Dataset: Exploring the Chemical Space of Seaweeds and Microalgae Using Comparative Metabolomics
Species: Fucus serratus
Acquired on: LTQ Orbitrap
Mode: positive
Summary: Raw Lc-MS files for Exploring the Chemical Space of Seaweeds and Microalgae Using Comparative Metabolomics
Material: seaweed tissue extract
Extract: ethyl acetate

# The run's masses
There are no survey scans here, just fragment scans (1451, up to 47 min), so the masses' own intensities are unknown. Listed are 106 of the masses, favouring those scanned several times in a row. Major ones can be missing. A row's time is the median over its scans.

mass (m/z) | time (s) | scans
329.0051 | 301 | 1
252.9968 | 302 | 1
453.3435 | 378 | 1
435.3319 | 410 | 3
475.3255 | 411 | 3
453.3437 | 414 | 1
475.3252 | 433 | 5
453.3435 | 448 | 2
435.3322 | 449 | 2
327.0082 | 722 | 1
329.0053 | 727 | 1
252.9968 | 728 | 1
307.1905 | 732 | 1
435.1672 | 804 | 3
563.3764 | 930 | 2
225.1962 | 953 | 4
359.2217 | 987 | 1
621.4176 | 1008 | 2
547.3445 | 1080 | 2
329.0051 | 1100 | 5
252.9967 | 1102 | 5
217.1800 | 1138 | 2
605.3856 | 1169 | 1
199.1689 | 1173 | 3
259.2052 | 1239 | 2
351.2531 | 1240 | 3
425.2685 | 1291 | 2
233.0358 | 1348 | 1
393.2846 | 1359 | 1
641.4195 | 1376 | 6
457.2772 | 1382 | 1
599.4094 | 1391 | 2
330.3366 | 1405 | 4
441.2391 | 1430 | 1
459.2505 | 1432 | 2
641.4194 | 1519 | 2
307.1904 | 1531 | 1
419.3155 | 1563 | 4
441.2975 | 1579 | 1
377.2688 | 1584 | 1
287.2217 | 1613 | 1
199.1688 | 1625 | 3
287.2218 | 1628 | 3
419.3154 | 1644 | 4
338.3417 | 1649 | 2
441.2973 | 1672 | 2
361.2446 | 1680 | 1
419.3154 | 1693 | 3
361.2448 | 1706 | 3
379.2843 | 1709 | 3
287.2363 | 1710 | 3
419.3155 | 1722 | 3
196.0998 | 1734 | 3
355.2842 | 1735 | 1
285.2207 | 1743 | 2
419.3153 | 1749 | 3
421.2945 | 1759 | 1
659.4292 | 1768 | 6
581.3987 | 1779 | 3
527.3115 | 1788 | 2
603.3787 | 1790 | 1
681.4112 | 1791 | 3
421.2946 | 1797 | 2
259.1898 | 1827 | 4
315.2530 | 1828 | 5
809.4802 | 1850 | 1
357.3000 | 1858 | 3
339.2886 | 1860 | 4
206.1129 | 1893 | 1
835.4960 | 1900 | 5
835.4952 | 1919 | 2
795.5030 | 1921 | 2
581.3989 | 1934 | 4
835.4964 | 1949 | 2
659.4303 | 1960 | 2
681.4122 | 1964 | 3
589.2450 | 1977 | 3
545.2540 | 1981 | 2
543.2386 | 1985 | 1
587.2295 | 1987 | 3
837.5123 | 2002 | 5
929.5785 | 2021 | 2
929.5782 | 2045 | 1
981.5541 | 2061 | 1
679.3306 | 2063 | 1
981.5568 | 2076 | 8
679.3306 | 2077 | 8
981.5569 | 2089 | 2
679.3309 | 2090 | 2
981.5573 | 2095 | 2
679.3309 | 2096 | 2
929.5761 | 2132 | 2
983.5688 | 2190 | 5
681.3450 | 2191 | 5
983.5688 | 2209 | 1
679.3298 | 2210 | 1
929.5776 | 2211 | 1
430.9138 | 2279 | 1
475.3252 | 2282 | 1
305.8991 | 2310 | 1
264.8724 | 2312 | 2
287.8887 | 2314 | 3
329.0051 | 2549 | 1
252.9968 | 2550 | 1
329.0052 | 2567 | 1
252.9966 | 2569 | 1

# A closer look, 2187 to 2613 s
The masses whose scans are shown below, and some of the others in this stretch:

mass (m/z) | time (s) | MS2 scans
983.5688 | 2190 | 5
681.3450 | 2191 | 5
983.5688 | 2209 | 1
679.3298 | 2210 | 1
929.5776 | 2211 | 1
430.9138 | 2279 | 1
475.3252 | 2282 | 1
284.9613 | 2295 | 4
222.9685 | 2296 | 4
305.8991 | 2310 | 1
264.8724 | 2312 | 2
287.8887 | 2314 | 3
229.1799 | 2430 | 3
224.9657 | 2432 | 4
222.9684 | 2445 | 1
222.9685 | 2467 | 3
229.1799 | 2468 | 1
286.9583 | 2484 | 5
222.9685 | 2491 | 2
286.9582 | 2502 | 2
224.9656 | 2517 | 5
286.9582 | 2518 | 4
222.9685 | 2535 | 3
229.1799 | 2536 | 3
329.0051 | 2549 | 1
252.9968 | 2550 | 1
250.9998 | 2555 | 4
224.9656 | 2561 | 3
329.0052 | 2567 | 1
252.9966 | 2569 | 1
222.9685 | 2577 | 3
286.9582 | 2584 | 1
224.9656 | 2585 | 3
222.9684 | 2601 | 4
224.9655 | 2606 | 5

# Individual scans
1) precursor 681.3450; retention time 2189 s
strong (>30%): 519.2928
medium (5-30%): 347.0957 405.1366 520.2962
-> Mass differences fit C6H10O5 to 519.2928. Ranked ion formulas (unconfirmed): C38H48F3N4O2S+ 0.08.

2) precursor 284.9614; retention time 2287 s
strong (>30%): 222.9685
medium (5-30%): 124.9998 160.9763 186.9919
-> [M+H]+ of Tris(2-chloroethyl) phosphate (C6H12Cl3O4P); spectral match. O=P(OCCCl)(OCCCl)OCCCl

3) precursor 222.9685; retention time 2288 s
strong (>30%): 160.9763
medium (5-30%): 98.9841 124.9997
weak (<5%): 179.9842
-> The ion is C4H10Cl2O4P+. Possibly formed in the source. (p = 0.95)

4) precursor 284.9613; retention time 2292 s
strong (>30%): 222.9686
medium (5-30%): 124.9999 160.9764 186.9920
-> [M+H]+, C6H12Cl3O4P, C(CCl)OP(=O)(OCCCl)OCCCl, Tris(2-chloroethyl) phosphate [level 2]

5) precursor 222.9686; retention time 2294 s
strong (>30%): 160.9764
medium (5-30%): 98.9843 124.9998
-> The ion is C4H10Cl2O4P+. Possibly formed in the source. (p = 0.95)

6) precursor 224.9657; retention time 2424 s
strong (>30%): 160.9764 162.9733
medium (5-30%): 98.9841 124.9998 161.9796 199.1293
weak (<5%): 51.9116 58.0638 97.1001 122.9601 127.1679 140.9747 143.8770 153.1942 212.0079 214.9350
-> Likely inorganic or metal-containing ion. (p = 0.80)

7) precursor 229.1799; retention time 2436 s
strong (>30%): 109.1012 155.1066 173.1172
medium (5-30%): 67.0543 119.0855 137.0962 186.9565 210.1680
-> Likely formula C13H24O3 ([M+H]+, ion C13H25O3+). (p = 0.72).
Peaks:
- m/z 173.1172 C9H17O3+ (C4H8 lost)
- m/z 155.1066 C9H15O2+ (C4H10O lost)
- m/z 119.0855 C9H11+
- m/z 109.1012 C8H13+
- m/z 67.0543 C5H7+

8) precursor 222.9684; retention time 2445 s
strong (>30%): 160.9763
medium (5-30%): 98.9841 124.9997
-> Best ion formula, uncertain: C4H10Cl2O4P+. (p = 0.71) Likely class: Organic phosphoric acids and derivatives. Possibly formed in the source.

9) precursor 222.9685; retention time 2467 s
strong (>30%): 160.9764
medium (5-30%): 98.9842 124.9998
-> Best ion formula, uncertain: C4H10Cl2O4P+. Possibly formed in the source. (p = 0.71)

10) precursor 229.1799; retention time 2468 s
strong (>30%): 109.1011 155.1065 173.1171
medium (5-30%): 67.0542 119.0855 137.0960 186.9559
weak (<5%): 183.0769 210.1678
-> Likely formula C13H24O3 ([M+H]+, ion C13H25O3+). (p = 0.72).
Peaks:
- m/z 173.1171 C9H17O3+ (C4H8 lost)
- m/z 155.1065 C9H15O2+ (C4H10O lost)
- m/z 119.0855 C9H11+
- m/z 109.1011 C8H13+
- m/z 67.0542 C5H7+

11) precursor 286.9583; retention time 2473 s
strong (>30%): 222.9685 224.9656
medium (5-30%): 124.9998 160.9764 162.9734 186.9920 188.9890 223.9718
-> Best ion formula, uncertain: C6H13Cl3O4P+. The selected precursor is its M+2 isotope peak.

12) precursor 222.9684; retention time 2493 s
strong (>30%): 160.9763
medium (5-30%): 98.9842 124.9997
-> Best ion formula, uncertain: C4H10Cl2O4P+. (p = 0.71) Likely class: Organic phosphoric acids and derivatives. Possibly formed in the source.

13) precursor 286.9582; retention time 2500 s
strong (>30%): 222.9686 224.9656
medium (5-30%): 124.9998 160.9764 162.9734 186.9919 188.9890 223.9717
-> The ion is C6H13Cl3O4P+. The selected precursor is its M+2 isotope peak. (p = 0.91)

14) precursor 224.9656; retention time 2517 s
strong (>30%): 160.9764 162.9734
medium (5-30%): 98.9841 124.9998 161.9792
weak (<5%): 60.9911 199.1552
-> Likely inorganic or metal-containing ion. (p = 0.80)

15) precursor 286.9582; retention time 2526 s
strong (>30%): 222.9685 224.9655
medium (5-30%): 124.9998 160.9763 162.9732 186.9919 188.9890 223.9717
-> The ion is C6H13Cl3O4P+. The selected precursor is its M+2 isotope peak. (p = 0.91)

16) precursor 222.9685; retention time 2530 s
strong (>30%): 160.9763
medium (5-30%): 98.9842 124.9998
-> Best ion formula, uncertain: C4H10Cl2O4P+. (p = 0.71) Likely class: Organic phosphoric acids and derivatives. Possibly formed in the source.

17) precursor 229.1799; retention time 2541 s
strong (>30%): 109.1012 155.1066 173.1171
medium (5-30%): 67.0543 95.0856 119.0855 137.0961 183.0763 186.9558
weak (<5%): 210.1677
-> Likely formula C13H24O3 ([M+H]+, ion C13H25O3+). (p = 0.72).
Peaks:
- m/z 173.1171 C9H17O3+ (C4H8 lost)
- m/z 155.1066 C9H15O2+ (C4H10O lost)
- m/z 119.0855 C9H11+
- m/z 109.1012 C8H13+
- m/z 95.0856 C7H11+
- m/z 67.0543 C5H7+

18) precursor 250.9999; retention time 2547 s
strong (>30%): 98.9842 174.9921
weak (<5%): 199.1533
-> Tentatively Bis-(1-chloro-2-propyl) phosphate, CC(CCl)OP(=O)(O)OC(C)CCl (C6H13Cl2O4P, [M+H]+). (p = 0.64). Likely class: Organic phosphoric acids and derivatives. A better scan would help confirm this.
Possible structures for C6H13Cl2O4P [M+H]+ (probability):
- Bis-(1-chloro-2-propyl) phosphate, CC(CCl)OP(=O)(O)OC(C)CCl, p=64%
- not listed, p=36%

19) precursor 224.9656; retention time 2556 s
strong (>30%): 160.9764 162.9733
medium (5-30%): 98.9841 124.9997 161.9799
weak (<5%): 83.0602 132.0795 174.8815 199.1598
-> Likely inorganic or metal-containing ion. (p = 0.80)

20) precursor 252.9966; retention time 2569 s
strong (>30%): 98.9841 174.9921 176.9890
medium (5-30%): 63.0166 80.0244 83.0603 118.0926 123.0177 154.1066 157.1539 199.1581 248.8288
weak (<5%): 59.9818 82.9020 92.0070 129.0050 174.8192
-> Unknown.

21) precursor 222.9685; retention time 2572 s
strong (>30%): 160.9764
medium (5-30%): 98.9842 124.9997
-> Best ion formula, uncertain: C4H10Cl2O4P+. (p = 0.71) Likely class: Organic phosphoric acids and derivatives. Possibly formed in the source.

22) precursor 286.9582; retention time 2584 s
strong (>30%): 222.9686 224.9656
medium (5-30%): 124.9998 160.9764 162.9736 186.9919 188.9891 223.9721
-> Best ion formula, uncertain: C6H13Cl3O4P+. The selected precursor is its M+2 isotope peak. (p = 0.88)

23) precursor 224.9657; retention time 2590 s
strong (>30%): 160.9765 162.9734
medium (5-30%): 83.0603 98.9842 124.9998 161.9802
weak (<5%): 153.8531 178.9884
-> Likely inorganic or metal-containing ion. (p = 0.80)

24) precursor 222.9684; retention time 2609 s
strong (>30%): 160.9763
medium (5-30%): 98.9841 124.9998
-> Best ion formula, uncertain: C4H10Cl2O4P+. (p = 0.71) Likely class: Organic phosphoric acids and derivatives. Possibly formed in the source.

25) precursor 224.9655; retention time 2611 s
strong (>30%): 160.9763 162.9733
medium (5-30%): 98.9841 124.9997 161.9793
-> Likely inorganic or metal-containing ion. (p = 0.80)

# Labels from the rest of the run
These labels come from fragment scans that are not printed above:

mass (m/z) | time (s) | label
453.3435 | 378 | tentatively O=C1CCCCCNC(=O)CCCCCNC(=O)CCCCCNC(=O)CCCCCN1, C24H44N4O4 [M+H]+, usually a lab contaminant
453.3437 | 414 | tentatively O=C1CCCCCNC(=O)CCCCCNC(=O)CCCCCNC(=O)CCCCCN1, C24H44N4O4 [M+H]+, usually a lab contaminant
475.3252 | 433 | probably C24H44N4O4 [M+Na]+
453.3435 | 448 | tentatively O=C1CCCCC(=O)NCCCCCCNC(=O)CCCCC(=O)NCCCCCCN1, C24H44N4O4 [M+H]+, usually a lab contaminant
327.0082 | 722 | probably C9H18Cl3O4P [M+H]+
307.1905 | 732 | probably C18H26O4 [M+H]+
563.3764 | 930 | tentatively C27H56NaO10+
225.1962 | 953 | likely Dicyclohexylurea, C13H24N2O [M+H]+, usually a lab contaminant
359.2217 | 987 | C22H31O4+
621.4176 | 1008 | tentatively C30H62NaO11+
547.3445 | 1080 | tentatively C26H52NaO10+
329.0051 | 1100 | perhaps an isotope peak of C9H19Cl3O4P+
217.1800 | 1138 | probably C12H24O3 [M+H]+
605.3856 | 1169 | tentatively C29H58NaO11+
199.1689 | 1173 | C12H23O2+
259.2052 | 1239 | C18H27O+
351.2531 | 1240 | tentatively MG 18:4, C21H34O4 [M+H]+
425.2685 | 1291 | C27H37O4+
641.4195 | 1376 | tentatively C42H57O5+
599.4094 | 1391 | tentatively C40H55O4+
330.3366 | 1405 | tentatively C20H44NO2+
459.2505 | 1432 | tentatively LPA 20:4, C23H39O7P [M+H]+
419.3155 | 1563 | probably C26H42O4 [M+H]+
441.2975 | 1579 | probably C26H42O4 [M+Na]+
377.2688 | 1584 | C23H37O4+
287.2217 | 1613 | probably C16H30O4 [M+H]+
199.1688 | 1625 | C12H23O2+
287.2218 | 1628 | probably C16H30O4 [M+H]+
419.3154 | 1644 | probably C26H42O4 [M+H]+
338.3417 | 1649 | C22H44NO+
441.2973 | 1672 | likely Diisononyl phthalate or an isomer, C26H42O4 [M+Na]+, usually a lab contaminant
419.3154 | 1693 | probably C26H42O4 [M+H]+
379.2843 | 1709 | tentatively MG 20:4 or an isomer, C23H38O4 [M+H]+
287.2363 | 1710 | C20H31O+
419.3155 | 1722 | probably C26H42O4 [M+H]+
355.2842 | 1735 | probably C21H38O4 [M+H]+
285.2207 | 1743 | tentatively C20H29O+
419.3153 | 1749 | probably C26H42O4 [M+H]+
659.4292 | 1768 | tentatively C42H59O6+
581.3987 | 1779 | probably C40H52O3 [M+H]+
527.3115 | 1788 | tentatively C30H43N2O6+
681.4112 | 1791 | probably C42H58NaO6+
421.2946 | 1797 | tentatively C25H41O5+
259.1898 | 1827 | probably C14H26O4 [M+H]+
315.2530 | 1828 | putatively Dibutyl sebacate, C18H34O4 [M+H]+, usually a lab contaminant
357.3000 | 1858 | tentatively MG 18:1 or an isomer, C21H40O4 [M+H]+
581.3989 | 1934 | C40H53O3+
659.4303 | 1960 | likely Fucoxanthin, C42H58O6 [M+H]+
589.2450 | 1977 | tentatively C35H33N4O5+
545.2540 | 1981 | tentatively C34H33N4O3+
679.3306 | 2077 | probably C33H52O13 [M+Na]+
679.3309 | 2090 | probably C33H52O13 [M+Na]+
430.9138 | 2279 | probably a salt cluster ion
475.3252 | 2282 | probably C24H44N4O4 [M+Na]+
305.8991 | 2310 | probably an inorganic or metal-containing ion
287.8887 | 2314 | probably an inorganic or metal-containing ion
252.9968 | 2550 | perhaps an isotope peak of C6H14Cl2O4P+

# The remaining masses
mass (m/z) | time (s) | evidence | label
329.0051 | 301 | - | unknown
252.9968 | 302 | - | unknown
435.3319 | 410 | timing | probably [M+H-H2O]+ of the molecule that gives 453.3437 (tentatively O=C1CCCCCNC(=O)CCCCCNC(=O)CCCCCNC(=O)CCCCCN1), usually a lab contaminant
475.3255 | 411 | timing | probably [M+Na]+ of the molecule that gives 453.3437 (tentatively O=C1CCCCCNC(=O)CCCCCNC(=O)CCCCCNC(=O)CCCCCN1), usually a lab contaminant
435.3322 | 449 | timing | probably [M+H-H2O]+ of the molecule that gives 453.3435 (tentatively O=C1CCCCC(=O)NCCCCCCNC(=O)CCCCC(=O)NCCCCCCN1), usually a lab contaminant
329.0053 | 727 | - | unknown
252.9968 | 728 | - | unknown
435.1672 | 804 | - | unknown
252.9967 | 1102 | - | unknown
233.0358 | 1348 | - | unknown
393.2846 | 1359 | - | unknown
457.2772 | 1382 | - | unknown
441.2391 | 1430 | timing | probably [M+H-H2O]+ of the molecule that gives 459.2505 (tentatively LPA 20:4)
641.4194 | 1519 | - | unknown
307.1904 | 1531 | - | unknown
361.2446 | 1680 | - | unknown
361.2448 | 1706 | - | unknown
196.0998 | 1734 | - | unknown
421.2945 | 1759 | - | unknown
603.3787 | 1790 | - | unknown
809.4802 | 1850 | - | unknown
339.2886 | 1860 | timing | probably [M+H-H2O]+ of the molecule that gives 357.3000 (tentatively MG 18:1 or an isomer)
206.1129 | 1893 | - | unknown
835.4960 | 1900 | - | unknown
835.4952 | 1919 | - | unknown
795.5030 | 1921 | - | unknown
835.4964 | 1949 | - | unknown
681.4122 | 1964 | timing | probably [M+Na]+ of the molecule that gives 659.4303 (likely Fucoxanthin)
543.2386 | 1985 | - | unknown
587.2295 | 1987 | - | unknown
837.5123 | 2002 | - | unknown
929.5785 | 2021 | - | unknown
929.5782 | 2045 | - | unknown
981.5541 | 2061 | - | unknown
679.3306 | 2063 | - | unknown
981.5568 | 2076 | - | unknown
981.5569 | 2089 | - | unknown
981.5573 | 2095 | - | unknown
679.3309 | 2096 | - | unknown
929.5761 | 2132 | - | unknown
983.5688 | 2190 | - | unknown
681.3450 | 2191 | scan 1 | unknown
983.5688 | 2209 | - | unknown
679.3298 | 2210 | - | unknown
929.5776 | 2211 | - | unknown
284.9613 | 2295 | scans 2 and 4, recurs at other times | putatively Tris(2-chloroethyl) phosphate, C6H12Cl3O4P [M+H]+, usually a lab contaminant (perhaps background, or a peak's tail)
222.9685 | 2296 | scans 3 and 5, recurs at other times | probably C4H10Cl2O4P+ (perhaps background, or a peak's tail)
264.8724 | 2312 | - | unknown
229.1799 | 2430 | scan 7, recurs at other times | probably C13H24O3 [M+H]+ (perhaps background, or a peak's tail)
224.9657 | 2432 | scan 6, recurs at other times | probably an inorganic or metal-containing ion (perhaps background, or a peak's tail)
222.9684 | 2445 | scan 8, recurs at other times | tentatively C4H10Cl2O4P+ (perhaps background, or a peak's tail)
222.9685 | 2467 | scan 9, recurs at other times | tentatively C4H10Cl2O4P+ (perhaps background, or a peak's tail)
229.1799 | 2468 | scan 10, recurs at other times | probably C13H24O3 [M+H]+ (perhaps background, or a peak's tail)
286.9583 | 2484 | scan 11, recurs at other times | perhaps an isotope peak of C6H13Cl3O4P+ (perhaps background, or a peak's tail)
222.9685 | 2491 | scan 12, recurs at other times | tentatively C4H10Cl2O4P+ (perhaps background, or a peak's tail)
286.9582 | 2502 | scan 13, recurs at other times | perhaps an isotope peak of C6H13Cl3O4P+ (perhaps background, or a peak's tail)
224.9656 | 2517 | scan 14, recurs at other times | probably an inorganic or metal-containing ion (perhaps background, or a peak's tail)
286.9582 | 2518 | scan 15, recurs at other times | perhaps an isotope peak of C6H13Cl3O4P+ (perhaps background, or a peak's tail)
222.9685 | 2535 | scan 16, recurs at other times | tentatively C4H10Cl2O4P+ (perhaps background, or a peak's tail)
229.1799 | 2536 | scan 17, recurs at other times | probably C13H24O3 [M+H]+ (perhaps background, or a peak's tail)
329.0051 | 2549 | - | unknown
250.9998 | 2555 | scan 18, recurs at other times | tentatively Bis-(1-chloro-2-propyl) phosphate, C6H13Cl2O4P [M+H]+, usually a lab contaminant (perhaps background, or a peak's tail)
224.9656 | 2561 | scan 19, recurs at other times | probably an inorganic or metal-containing ion (perhaps background, or a peak's tail)
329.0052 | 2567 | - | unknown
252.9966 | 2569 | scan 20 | unknown
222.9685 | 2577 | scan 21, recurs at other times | tentatively C4H10Cl2O4P+ (perhaps background, or a peak's tail)
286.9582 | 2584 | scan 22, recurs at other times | perhaps an isotope peak of C6H13Cl3O4P+ (perhaps background, or a peak's tail)
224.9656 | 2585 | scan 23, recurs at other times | probably an inorganic or metal-containing ion (perhaps background, or a peak's tail)
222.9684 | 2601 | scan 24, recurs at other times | tentatively C4H10Cl2O4P+ (perhaps background, or a peak's tail)
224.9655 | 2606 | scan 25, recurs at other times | probably an inorganic or metal-containing ion (perhaps background, or a peak's tail)

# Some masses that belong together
- At 414 s, 3 masses probably come from one molecule, tentatively O=C1CCCCCNC(=O)CCCCCNC(=O)CCCCCNC(=O)CCCCCN1 (C24H44N4O4), usually a lab contaminant: 453.3437 [M+H]+, 475.3255 [M+Na]+ and 435.3319 [M+H-H2O]+.
- At 448 s, 2 masses probably come from one molecule, tentatively O=C1CCCCC(=O)NCCCCCCNC(=O)CCCCC(=O)NCCCCCCN1 (C24H44N4O4), usually a lab contaminant: 453.3435 [M+H]+ and 435.3322 [M+H-H2O]+.
- At 1432 s, 2 masses probably come from one molecule, tentatively LPA 20:4 (C23H39O7P): 459.2505 [M+H]+ and 441.2391 [M+H-H2O]+.
- At 1858 s, 2 masses probably come from one molecule, tentatively MG 18:1 or an isomer (C21H40O4): 357.3000 [M+H]+ and 339.2886 [M+H-H2O]+.
- At 1960 s, 2 masses probably come from one molecule, likely Fucoxanthin (C42H58O6): 659.4303 [M+H]+ and 681.4122 [M+Na]+.